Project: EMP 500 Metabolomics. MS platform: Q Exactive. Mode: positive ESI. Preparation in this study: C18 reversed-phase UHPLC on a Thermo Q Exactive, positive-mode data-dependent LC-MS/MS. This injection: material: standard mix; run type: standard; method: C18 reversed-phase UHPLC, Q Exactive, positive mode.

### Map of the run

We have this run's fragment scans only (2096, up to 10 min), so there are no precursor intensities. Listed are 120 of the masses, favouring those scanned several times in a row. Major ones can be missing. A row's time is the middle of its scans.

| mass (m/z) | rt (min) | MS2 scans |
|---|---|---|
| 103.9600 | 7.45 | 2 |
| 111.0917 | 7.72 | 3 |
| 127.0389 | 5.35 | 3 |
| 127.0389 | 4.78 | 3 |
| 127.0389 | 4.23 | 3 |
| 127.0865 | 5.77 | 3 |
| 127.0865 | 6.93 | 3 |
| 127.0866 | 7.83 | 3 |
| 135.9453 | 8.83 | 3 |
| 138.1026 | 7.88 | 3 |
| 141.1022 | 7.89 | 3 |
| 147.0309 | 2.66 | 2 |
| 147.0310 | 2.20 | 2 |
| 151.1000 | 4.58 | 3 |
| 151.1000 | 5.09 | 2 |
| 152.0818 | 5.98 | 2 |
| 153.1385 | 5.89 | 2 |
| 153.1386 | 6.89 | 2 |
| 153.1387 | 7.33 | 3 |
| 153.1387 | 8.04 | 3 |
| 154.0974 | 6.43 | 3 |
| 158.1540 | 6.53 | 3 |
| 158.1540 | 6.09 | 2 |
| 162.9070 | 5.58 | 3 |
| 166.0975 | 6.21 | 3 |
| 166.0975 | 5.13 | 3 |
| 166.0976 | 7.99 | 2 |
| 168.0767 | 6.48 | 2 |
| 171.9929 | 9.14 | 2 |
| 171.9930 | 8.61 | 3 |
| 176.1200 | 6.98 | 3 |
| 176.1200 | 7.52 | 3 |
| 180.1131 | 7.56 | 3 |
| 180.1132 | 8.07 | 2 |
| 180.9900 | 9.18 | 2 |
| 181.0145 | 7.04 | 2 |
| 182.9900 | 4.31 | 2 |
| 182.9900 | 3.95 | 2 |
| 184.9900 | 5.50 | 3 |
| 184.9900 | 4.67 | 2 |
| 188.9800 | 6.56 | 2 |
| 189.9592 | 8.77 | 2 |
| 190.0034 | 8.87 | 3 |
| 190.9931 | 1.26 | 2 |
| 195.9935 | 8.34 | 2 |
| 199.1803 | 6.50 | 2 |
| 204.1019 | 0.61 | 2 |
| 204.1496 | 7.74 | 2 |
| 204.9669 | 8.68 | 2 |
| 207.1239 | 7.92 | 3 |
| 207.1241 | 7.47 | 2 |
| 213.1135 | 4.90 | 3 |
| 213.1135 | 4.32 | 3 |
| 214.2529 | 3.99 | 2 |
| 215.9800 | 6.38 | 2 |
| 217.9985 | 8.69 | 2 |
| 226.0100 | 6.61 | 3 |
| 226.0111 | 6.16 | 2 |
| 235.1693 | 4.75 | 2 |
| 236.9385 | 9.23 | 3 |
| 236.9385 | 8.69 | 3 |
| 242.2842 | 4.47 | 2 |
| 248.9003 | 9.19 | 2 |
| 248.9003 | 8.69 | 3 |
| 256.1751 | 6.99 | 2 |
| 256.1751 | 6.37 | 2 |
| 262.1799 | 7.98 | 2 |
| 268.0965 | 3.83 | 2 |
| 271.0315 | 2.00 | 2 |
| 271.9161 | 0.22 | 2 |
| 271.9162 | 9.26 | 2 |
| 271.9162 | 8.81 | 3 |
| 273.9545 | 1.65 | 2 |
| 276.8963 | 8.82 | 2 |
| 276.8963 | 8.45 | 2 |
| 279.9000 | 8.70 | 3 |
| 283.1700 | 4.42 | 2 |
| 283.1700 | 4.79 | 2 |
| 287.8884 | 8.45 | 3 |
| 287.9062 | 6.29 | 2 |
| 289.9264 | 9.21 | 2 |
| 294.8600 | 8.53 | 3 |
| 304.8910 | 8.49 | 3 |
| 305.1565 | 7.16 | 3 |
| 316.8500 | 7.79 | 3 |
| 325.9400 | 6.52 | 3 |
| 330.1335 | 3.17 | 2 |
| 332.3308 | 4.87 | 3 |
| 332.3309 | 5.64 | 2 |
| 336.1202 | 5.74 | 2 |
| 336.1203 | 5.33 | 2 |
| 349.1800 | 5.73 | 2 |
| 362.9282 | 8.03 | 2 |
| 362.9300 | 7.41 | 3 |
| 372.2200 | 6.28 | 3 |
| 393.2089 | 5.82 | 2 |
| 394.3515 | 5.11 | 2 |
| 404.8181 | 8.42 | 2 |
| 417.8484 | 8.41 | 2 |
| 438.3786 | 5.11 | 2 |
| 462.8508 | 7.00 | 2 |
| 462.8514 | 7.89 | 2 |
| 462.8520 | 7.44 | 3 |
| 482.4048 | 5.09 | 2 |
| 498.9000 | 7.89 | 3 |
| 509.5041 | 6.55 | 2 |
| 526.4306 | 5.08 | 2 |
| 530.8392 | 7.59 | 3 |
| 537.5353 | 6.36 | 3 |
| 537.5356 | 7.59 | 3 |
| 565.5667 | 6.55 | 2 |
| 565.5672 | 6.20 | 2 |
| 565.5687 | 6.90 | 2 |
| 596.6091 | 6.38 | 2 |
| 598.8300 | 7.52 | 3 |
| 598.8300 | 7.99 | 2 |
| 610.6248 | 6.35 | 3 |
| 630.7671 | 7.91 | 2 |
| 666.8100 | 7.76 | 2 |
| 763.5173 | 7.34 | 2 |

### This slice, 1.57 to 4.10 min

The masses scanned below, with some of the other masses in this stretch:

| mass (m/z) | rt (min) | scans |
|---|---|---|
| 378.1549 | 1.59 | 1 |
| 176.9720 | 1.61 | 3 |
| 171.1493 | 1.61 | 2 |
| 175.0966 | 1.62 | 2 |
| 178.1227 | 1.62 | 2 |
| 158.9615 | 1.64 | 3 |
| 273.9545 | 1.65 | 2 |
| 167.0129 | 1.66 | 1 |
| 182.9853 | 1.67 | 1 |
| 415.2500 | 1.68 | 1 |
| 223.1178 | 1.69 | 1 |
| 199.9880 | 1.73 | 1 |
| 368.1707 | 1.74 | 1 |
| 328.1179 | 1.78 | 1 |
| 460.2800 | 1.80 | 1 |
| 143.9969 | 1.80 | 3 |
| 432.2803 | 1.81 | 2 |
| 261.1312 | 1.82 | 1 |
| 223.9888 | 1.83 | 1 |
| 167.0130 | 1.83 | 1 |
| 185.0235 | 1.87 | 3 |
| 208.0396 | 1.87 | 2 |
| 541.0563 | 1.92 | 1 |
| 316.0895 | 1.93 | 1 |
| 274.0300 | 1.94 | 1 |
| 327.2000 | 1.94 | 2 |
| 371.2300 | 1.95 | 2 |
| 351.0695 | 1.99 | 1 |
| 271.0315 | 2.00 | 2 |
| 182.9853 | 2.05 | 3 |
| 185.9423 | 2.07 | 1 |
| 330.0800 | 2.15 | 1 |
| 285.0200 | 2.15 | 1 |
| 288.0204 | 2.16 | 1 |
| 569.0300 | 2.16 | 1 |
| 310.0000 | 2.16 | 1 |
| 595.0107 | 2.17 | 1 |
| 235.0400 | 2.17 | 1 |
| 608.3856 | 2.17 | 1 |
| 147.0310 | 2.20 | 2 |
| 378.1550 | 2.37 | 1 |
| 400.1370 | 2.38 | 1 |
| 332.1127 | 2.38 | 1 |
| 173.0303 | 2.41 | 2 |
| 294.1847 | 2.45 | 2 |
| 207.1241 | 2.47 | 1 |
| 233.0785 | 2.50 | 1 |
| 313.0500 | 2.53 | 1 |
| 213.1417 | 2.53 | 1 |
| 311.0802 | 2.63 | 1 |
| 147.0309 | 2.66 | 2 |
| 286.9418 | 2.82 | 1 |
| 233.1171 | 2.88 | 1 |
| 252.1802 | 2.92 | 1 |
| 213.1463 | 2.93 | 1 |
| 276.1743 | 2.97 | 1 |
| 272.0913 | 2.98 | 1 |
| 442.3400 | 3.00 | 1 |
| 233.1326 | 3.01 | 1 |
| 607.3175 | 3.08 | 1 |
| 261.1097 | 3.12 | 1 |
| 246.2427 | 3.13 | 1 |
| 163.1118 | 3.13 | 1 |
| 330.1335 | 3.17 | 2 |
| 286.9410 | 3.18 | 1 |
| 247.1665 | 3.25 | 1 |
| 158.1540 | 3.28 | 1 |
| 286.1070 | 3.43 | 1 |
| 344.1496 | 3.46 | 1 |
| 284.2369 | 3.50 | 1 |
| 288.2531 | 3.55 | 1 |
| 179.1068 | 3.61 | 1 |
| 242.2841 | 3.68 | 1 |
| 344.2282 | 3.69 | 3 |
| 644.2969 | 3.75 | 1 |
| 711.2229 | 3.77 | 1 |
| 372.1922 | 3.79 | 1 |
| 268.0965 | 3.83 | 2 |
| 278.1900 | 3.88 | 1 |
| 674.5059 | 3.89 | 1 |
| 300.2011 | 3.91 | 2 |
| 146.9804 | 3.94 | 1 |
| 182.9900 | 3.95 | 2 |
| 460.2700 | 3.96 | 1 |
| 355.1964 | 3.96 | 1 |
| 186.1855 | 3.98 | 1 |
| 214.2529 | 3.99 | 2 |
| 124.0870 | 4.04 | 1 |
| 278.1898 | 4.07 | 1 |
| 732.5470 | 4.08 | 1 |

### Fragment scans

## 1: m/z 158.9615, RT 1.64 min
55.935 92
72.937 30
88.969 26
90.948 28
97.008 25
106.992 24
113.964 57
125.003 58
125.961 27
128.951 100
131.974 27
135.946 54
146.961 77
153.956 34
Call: Reads as salt cluster ion.

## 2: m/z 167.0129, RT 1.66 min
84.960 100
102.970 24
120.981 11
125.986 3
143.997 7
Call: Reads as inorganic or metal-containing ion.

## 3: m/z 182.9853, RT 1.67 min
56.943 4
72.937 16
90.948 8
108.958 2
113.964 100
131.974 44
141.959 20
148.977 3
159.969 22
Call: Reads as inorganic or metal-containing ion.

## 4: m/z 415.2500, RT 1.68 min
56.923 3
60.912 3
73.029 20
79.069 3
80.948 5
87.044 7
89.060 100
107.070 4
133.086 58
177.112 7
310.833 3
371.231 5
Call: Tentative formulas, best first: C22H39O5S+ 0.58. If right, neutral C22H38O5S, [M+H]+. Assuming C22H39O5S+: assigned ions: 107.070 C4H11O3+, 87.044 C4H7O2+, 73.029 C3H5O2+. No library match.

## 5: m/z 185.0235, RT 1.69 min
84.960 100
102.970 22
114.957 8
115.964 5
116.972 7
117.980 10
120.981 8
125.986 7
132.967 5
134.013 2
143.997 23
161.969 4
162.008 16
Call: Likely calcium adduct ion: CaC5H9N2O3+.

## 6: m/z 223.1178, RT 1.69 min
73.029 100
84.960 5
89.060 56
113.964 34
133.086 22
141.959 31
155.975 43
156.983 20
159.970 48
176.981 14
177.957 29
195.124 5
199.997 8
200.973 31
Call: Tentatively 2-[2-[2-(2-hydroxyethoxy)ethoxy]ethoxy]ethyl formate, O=COCCOCCOCCOCCO (C9H18O6, [M+H]+). Some main peaks are unassigned, so the spectrum may be mixed.

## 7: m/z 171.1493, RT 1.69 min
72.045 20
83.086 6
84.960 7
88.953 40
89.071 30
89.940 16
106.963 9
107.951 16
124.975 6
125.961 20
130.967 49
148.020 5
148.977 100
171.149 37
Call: Tentative composition C9H19N2O+. Some main peaks are unassigned, so the spectrum may be mixed.

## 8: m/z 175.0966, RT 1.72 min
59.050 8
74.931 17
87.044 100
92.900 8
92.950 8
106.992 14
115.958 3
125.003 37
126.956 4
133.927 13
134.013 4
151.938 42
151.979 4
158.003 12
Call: Ion formula C8H15O4+; adduct and structure open. A better scan would help confirm this. Some main peaks are unassigned, so the spectrum may be mixed.

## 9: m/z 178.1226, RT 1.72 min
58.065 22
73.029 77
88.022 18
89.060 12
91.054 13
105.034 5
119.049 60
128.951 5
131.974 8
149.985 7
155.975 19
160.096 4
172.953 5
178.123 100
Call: Tentative composition C11H16NO+.

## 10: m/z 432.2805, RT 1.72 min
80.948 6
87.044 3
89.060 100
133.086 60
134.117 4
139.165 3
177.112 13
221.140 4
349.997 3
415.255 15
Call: Likely Nonaethylene glycol, OCCOCCOCCOCCOCCOCCOCCOCCOCCO (C18H38O10, [M+NH4]+). Likely class: Organooxygen compounds.
Ranked candidates for C18H38O10 [M+NH4]+: Nonaethylene glycol, OCCOCCOCCOCCOCCOCCOCCOCCOCCO (0.88); none of these (0.12)
Fragment ions: 89.060 C4H9O2+; 133.086 C6H13O3+; 177.112 C8H17O4+; 415.255 C18H39O10+ loss of NH3

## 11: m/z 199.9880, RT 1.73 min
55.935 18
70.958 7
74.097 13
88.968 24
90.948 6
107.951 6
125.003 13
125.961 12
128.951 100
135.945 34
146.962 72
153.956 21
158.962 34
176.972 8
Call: Reads as inorganic or metal-containing ion.

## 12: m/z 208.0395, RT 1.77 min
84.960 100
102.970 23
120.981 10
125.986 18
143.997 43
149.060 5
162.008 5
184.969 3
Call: Likely calcium adduct ion: CaC7H10N3O2+.

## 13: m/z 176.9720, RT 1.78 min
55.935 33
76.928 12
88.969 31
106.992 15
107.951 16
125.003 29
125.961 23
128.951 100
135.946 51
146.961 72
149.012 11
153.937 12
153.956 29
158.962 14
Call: Reads as inorganic or metal-containing ion.

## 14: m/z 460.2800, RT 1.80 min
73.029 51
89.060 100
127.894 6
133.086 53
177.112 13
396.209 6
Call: Tentative composition C25H38N3O5+. This ion alone may not settle the call.
Fragment ions: 73.029 C3H5O2+

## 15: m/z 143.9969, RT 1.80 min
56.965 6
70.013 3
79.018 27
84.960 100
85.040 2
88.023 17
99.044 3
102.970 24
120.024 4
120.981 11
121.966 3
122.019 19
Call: Reads as inorganic or metal-containing ion. A better scan would help confirm this.

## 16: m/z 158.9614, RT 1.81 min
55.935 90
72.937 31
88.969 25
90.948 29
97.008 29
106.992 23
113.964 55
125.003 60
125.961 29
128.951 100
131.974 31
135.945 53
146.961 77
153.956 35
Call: Reads as salt cluster ion.

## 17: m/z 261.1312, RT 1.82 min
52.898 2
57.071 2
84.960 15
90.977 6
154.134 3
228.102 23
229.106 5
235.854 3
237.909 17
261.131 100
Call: Ion formula C10H22NaO6+; adduct and structure open. This ion alone may not settle the call.

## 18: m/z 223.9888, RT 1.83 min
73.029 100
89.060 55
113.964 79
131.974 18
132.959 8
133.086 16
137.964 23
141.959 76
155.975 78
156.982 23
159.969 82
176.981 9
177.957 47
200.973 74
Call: Reads as inorganic or metal-containing ion.

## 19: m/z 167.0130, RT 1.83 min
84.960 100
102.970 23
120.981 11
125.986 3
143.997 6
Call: Reads as inorganic or metal-containing ion.

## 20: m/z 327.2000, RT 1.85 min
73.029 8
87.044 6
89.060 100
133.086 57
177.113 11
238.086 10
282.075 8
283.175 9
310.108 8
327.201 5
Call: Likely heptaethylene glycol, OCCOCCOCCOCCOCCOCCOCCO (C14H30O8, [M+H]+). Likely class: Organooxygen compounds.
Ranked candidates for C14H30O8 [M+H]+: heptaethylene glycol, OCCOCCOCCOCCOCCOCCOCCO (0.73); none of these (0.27)
Fragment ions: 73.029 C3H5O2+; 87.044 C4H7O2+; 89.060 C4H9O2+; 133.086 C6H13O3+ loss of C8H18O5; 177.113 C8H17O4+ loss of C6H14O4; 283.175 C12H27O7+ loss of C2H4O; 327.201 C14H31O8+ precursor

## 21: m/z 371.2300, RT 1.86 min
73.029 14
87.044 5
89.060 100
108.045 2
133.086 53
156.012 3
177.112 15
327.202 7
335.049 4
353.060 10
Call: Likely Octaethylene glycol, OCCOCCOCCOCCOCCOCCOCCOCCO or a close isomer (C16H34O9, [M+H]+).
Ranked candidates for C16H34O9 [M+H]+: Octaethylene glycol, OCCOCCOCCOCCOCCOCCOCCOCCO (0.46); none of these (0.54)
Fragment ions: 73.029 C3H5O2+; 87.044 C4H7O2+; 89.060 C4H9O2+; 133.086 C6H13O3+; 177.112 C8H17O4+ loss of C8H18O5; 327.202 C14H31O8+ loss of C2H4O

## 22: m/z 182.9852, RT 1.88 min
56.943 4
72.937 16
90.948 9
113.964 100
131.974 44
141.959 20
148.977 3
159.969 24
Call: Reads as inorganic or metal-containing ion.

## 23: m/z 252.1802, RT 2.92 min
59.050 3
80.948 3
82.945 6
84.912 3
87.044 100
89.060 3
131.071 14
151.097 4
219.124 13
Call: Tentative composition C11H26NO5+.
Fragment ions: 87.044 C4H7O2+; 131.071 C6H11O3+

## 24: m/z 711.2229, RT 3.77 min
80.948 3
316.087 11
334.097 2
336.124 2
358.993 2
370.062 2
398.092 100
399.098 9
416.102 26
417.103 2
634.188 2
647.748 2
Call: Tentative formulas, best first: C31H39N2O17+ 0.20. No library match.

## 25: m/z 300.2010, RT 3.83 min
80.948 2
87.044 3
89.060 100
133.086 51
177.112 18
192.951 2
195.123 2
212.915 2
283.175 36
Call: [M+NH4]+ of C12H26O7: Hexaethylene glycol, OCCOCCOCCOCCOCCOCCO.
Ranked candidates for C12H26O7 [M+NH4]+: Hexaethylene glycol, OCCOCCOCCOCCOCCOCCO (0.94); none of these (0.06)
Fragment ions: 89.060 C4H9O2+; 133.086 C6H13O3+; 283.175 C12H27O7+ loss of NH3

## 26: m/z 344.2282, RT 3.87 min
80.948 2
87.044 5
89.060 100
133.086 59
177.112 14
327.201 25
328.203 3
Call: [M+NH4]+ of C14H30O8: heptaethylene glycol, OCCOCCOCCOCCOCCOCCOCCO.
Ranked candidates for C14H30O8 [M+NH4]+: heptaethylene glycol, OCCOCCOCCOCCOCCOCCOCCO (0.96); none of these (0.04)
Fragment ions: 87.044 C4H7O2+; 89.060 C4H9O2+; 133.086 C6H13O3+; 177.112 C8H17O4+; 327.201 C14H31O8+ loss of NH3

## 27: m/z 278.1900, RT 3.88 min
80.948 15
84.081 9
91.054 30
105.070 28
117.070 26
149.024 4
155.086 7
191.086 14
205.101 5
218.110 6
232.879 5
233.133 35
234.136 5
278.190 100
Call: Ion formula C20H24N+; adduct and structure open. Likely class: Dibenzocycloheptenes.
Fragment ions: 84.081 C5H10N+ loss of C15H14; 91.054 C7H7+ loss of C13H17N; 105.070 C8H9+ loss of C12H15N; 117.070 C9H9+ loss of C11H15N; 155.086 C12H11+ loss of C8H13N; 191.086 C15H11+ loss of C5H13N; 205.101 C16H13+ loss of C4H11N; 218.110 C17H14+•; 233.133 C18H17+ loss of C2H7N; 278.190 C20H24N+ precursor

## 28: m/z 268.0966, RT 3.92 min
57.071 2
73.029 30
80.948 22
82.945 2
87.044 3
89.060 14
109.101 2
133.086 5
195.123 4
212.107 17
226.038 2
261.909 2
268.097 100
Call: Ion formula C16H14NO3+; adduct and structure open. Likely class: Coumarins and derivatives.
Fragment ions: 73.029 C3H5O2+ loss of C13H9NO; 87.044 C4H7O2+ loss of C12H7NO; 212.107 C14H14NO+ loss of C2O2; 268.097 C16H14NO3+ precursor

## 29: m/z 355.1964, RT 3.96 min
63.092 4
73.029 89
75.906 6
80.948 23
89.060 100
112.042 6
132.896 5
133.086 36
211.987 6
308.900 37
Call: C15H31O9+; most likely C15H30O9 as [M+H]+. No structure assigned. Likely class: Carboxylic acids and derivatives.
Ranked candidates for C15H30O9 [M+H]+: O=COCCOCCOCCOCCOCCOCCOCCO (in silico) (0.22); none of these (0.78)
Fragment ions: 73.029 C3H5O2+; 89.060 C4H9O2+; 133.086 C6H13O3+

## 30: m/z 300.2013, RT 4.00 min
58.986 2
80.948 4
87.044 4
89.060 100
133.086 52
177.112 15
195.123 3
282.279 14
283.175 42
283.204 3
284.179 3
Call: [M+NH4]+ of C12H26O7: Hexaethylene glycol, OCCOCCOCCOCCOCCOCCO. Likely class: Organooxygen compounds.
Ranked candidates for C12H26O7 [M+NH4]+: Hexaethylene glycol, OCCOCCOCCOCCOCCOCCO (0.93); none of these (0.07)
Fragment ions: 87.044 C4H7O2+; 89.060 C4H9O2+; 133.086 C6H13O3+; 283.175 C12H27O7+ loss of NH3

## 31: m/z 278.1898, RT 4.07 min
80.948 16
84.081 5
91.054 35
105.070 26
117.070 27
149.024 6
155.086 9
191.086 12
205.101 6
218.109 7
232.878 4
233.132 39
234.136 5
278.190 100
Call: Ion formula C20H24N+; adduct and structure open. Likely class: Dibenzocycloheptenes.
Fragment ions: 84.081 C5H10N+ loss of C15H14; 91.054 C7H7+ loss of C13H17N; 105.070 C8H9+ loss of C12H15N; 117.070 C9H9+ loss of C11H15N; 155.086 C12H11+ loss of C8H13N; 191.086 C15H11+ loss of C5H13N; 205.101 C16H13+ loss of C4H11N; 218.109 C17H14+•; 233.132 C18H17+ loss of C2H7N; 278.190 C20H24N+ precursor

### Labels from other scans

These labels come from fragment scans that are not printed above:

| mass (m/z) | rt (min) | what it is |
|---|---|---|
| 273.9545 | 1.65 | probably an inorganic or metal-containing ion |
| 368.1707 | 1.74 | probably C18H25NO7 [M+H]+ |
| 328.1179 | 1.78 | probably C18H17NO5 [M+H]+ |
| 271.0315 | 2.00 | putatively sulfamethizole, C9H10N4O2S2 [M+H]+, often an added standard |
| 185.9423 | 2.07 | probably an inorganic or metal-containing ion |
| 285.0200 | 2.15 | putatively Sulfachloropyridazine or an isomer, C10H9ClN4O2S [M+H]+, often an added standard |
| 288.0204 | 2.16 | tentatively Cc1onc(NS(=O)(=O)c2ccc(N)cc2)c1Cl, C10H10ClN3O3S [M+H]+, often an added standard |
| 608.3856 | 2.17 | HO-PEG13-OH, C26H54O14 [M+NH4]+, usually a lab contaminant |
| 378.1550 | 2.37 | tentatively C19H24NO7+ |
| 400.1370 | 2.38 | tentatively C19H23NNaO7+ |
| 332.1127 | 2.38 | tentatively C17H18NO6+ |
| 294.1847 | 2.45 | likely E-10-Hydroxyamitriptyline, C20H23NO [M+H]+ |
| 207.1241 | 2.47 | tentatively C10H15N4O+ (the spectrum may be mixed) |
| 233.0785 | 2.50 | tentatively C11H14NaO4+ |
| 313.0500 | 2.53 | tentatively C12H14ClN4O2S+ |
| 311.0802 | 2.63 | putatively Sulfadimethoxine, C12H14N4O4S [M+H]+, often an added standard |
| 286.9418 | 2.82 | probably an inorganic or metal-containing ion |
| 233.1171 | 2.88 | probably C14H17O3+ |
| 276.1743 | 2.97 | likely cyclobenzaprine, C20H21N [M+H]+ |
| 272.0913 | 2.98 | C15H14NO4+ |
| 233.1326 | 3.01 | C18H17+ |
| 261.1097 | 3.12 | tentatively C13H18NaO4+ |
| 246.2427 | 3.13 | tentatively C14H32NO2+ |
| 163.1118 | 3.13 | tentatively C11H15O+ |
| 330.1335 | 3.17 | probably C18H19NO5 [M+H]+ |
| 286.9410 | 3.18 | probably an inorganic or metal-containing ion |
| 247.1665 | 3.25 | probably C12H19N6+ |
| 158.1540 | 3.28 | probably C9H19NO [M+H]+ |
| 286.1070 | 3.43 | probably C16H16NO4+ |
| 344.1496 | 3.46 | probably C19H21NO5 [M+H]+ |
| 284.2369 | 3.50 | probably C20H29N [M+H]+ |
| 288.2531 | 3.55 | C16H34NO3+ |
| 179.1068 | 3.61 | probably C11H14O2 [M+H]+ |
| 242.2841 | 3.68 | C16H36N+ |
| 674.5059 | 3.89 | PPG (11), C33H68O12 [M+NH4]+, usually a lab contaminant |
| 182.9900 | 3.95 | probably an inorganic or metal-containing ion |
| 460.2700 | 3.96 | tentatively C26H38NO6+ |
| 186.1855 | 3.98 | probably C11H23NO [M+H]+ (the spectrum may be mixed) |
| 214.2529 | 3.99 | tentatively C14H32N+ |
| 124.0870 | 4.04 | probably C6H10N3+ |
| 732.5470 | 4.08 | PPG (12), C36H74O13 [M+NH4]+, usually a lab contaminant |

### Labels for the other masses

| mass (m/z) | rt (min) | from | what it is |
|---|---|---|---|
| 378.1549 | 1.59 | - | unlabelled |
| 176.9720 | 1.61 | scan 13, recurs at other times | probably an inorganic or metal-containing ion (perhaps background, or a peak's tail) |
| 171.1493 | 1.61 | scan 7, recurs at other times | tentatively C9H19N2O+ (the spectrum may be mixed) (perhaps background, or a peak's tail) |
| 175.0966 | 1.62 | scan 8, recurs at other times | probably C8H15O4+ (the spectrum may be mixed) (perhaps background, or a peak's tail) |
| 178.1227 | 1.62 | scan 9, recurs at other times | tentatively C11H16NO+ (perhaps background, or a peak's tail) |
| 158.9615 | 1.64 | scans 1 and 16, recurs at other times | probably a salt cluster ion (perhaps background, or a peak's tail) |
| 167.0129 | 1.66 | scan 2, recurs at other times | probably an inorganic or metal-containing ion (perhaps background, or a peak's tail) |
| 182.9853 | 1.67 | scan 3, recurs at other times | probably an inorganic or metal-containing ion (perhaps background, or a peak's tail) |
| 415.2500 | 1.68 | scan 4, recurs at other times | unlabelled (perhaps background, or a peak's tail) |
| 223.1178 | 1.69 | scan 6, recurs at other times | tentatively 2-[2-[2-(2-hydroxyethoxy)ethoxy]ethoxy]ethyl formate, C9H18O6 [M+H]+ (the spectrum may be mixed), usually a lab contaminant (perhaps background, or a peak's tail) |
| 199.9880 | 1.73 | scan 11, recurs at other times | probably an inorganic or metal-containing ion (perhaps background, or a peak's tail) |
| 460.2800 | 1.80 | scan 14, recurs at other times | tentatively C25H38N3O5+ (perhaps background, or a peak's tail) |
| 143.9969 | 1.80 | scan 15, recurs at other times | probably an inorganic or metal-containing ion (perhaps background, or a peak's tail) |
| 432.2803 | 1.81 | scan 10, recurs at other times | likely Nonaethylene glycol, C18H38O10 [M+NH4]+, usually a lab contaminant (perhaps background, or a peak's tail) |
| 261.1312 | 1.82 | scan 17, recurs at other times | probably C10H22NaO6+ (perhaps background, or a peak's tail) |
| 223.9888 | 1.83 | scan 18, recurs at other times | probably an inorganic or metal-containing ion (perhaps background, or a peak's tail) |
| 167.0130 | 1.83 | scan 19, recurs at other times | probably an inorganic or metal-containing ion (perhaps background, or a peak's tail) |
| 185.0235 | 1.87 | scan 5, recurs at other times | probably a calcium adduct ion (perhaps background, or a peak's tail) |
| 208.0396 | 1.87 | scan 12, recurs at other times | probably a calcium adduct ion (perhaps background, or a peak's tail) |
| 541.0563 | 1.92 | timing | probably [2M+H]+ of the molecule that gives 271.0315 (putatively sulfamethizole), often an added standard |
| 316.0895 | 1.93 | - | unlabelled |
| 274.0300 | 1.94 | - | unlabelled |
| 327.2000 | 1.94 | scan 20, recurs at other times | likely heptaethylene glycol, C14H30O8 [M+H]+, usually a lab contaminant (perhaps background, or a peak's tail) |
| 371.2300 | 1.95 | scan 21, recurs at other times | likely Octaethylene glycol or an isomer, C16H34O9 [M+H]+, usually a lab contaminant (perhaps background, or a peak's tail) |
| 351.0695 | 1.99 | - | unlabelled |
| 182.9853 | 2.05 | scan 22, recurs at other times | probably an inorganic or metal-containing ion (perhaps background, or a peak's tail) |
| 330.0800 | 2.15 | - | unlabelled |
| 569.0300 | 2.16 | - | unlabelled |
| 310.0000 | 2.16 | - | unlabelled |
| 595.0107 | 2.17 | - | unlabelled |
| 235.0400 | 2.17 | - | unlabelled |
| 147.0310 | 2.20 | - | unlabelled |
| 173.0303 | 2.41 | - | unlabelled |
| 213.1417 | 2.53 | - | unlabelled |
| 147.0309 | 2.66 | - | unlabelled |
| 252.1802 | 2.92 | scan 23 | tentatively C11H26NO5+ |
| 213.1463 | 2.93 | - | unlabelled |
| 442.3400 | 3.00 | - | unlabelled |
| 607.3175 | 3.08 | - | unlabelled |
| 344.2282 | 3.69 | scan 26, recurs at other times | heptaethylene glycol, C14H30O8 [M+NH4]+, usually a lab contaminant (perhaps background, or a peak's tail) |
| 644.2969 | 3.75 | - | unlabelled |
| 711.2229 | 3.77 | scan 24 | unlabelled |
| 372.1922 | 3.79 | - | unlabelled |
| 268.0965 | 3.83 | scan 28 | C16H14NO3+ |
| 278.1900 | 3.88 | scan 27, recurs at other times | C20H24N+ (perhaps background, or a peak's tail) |
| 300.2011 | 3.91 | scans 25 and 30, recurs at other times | Hexaethylene glycol, C12H26O7 [M+NH4]+, usually a lab contaminant (perhaps background, or a peak's tail) |
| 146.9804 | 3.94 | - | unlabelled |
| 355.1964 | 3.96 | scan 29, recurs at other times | probably C15H30O9 [M+H]+ (perhaps background, or a peak's tail) |
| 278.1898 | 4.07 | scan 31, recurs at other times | C20H24N+ (perhaps background, or a peak's tail) |

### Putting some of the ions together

- At 2.00 min, 2 masses probably come from one molecule, putatively sulfamethizole (C9H10N4O2S2), often an added standard: 271.0315 [M+H]+ and 541.0563 [2M+H]+.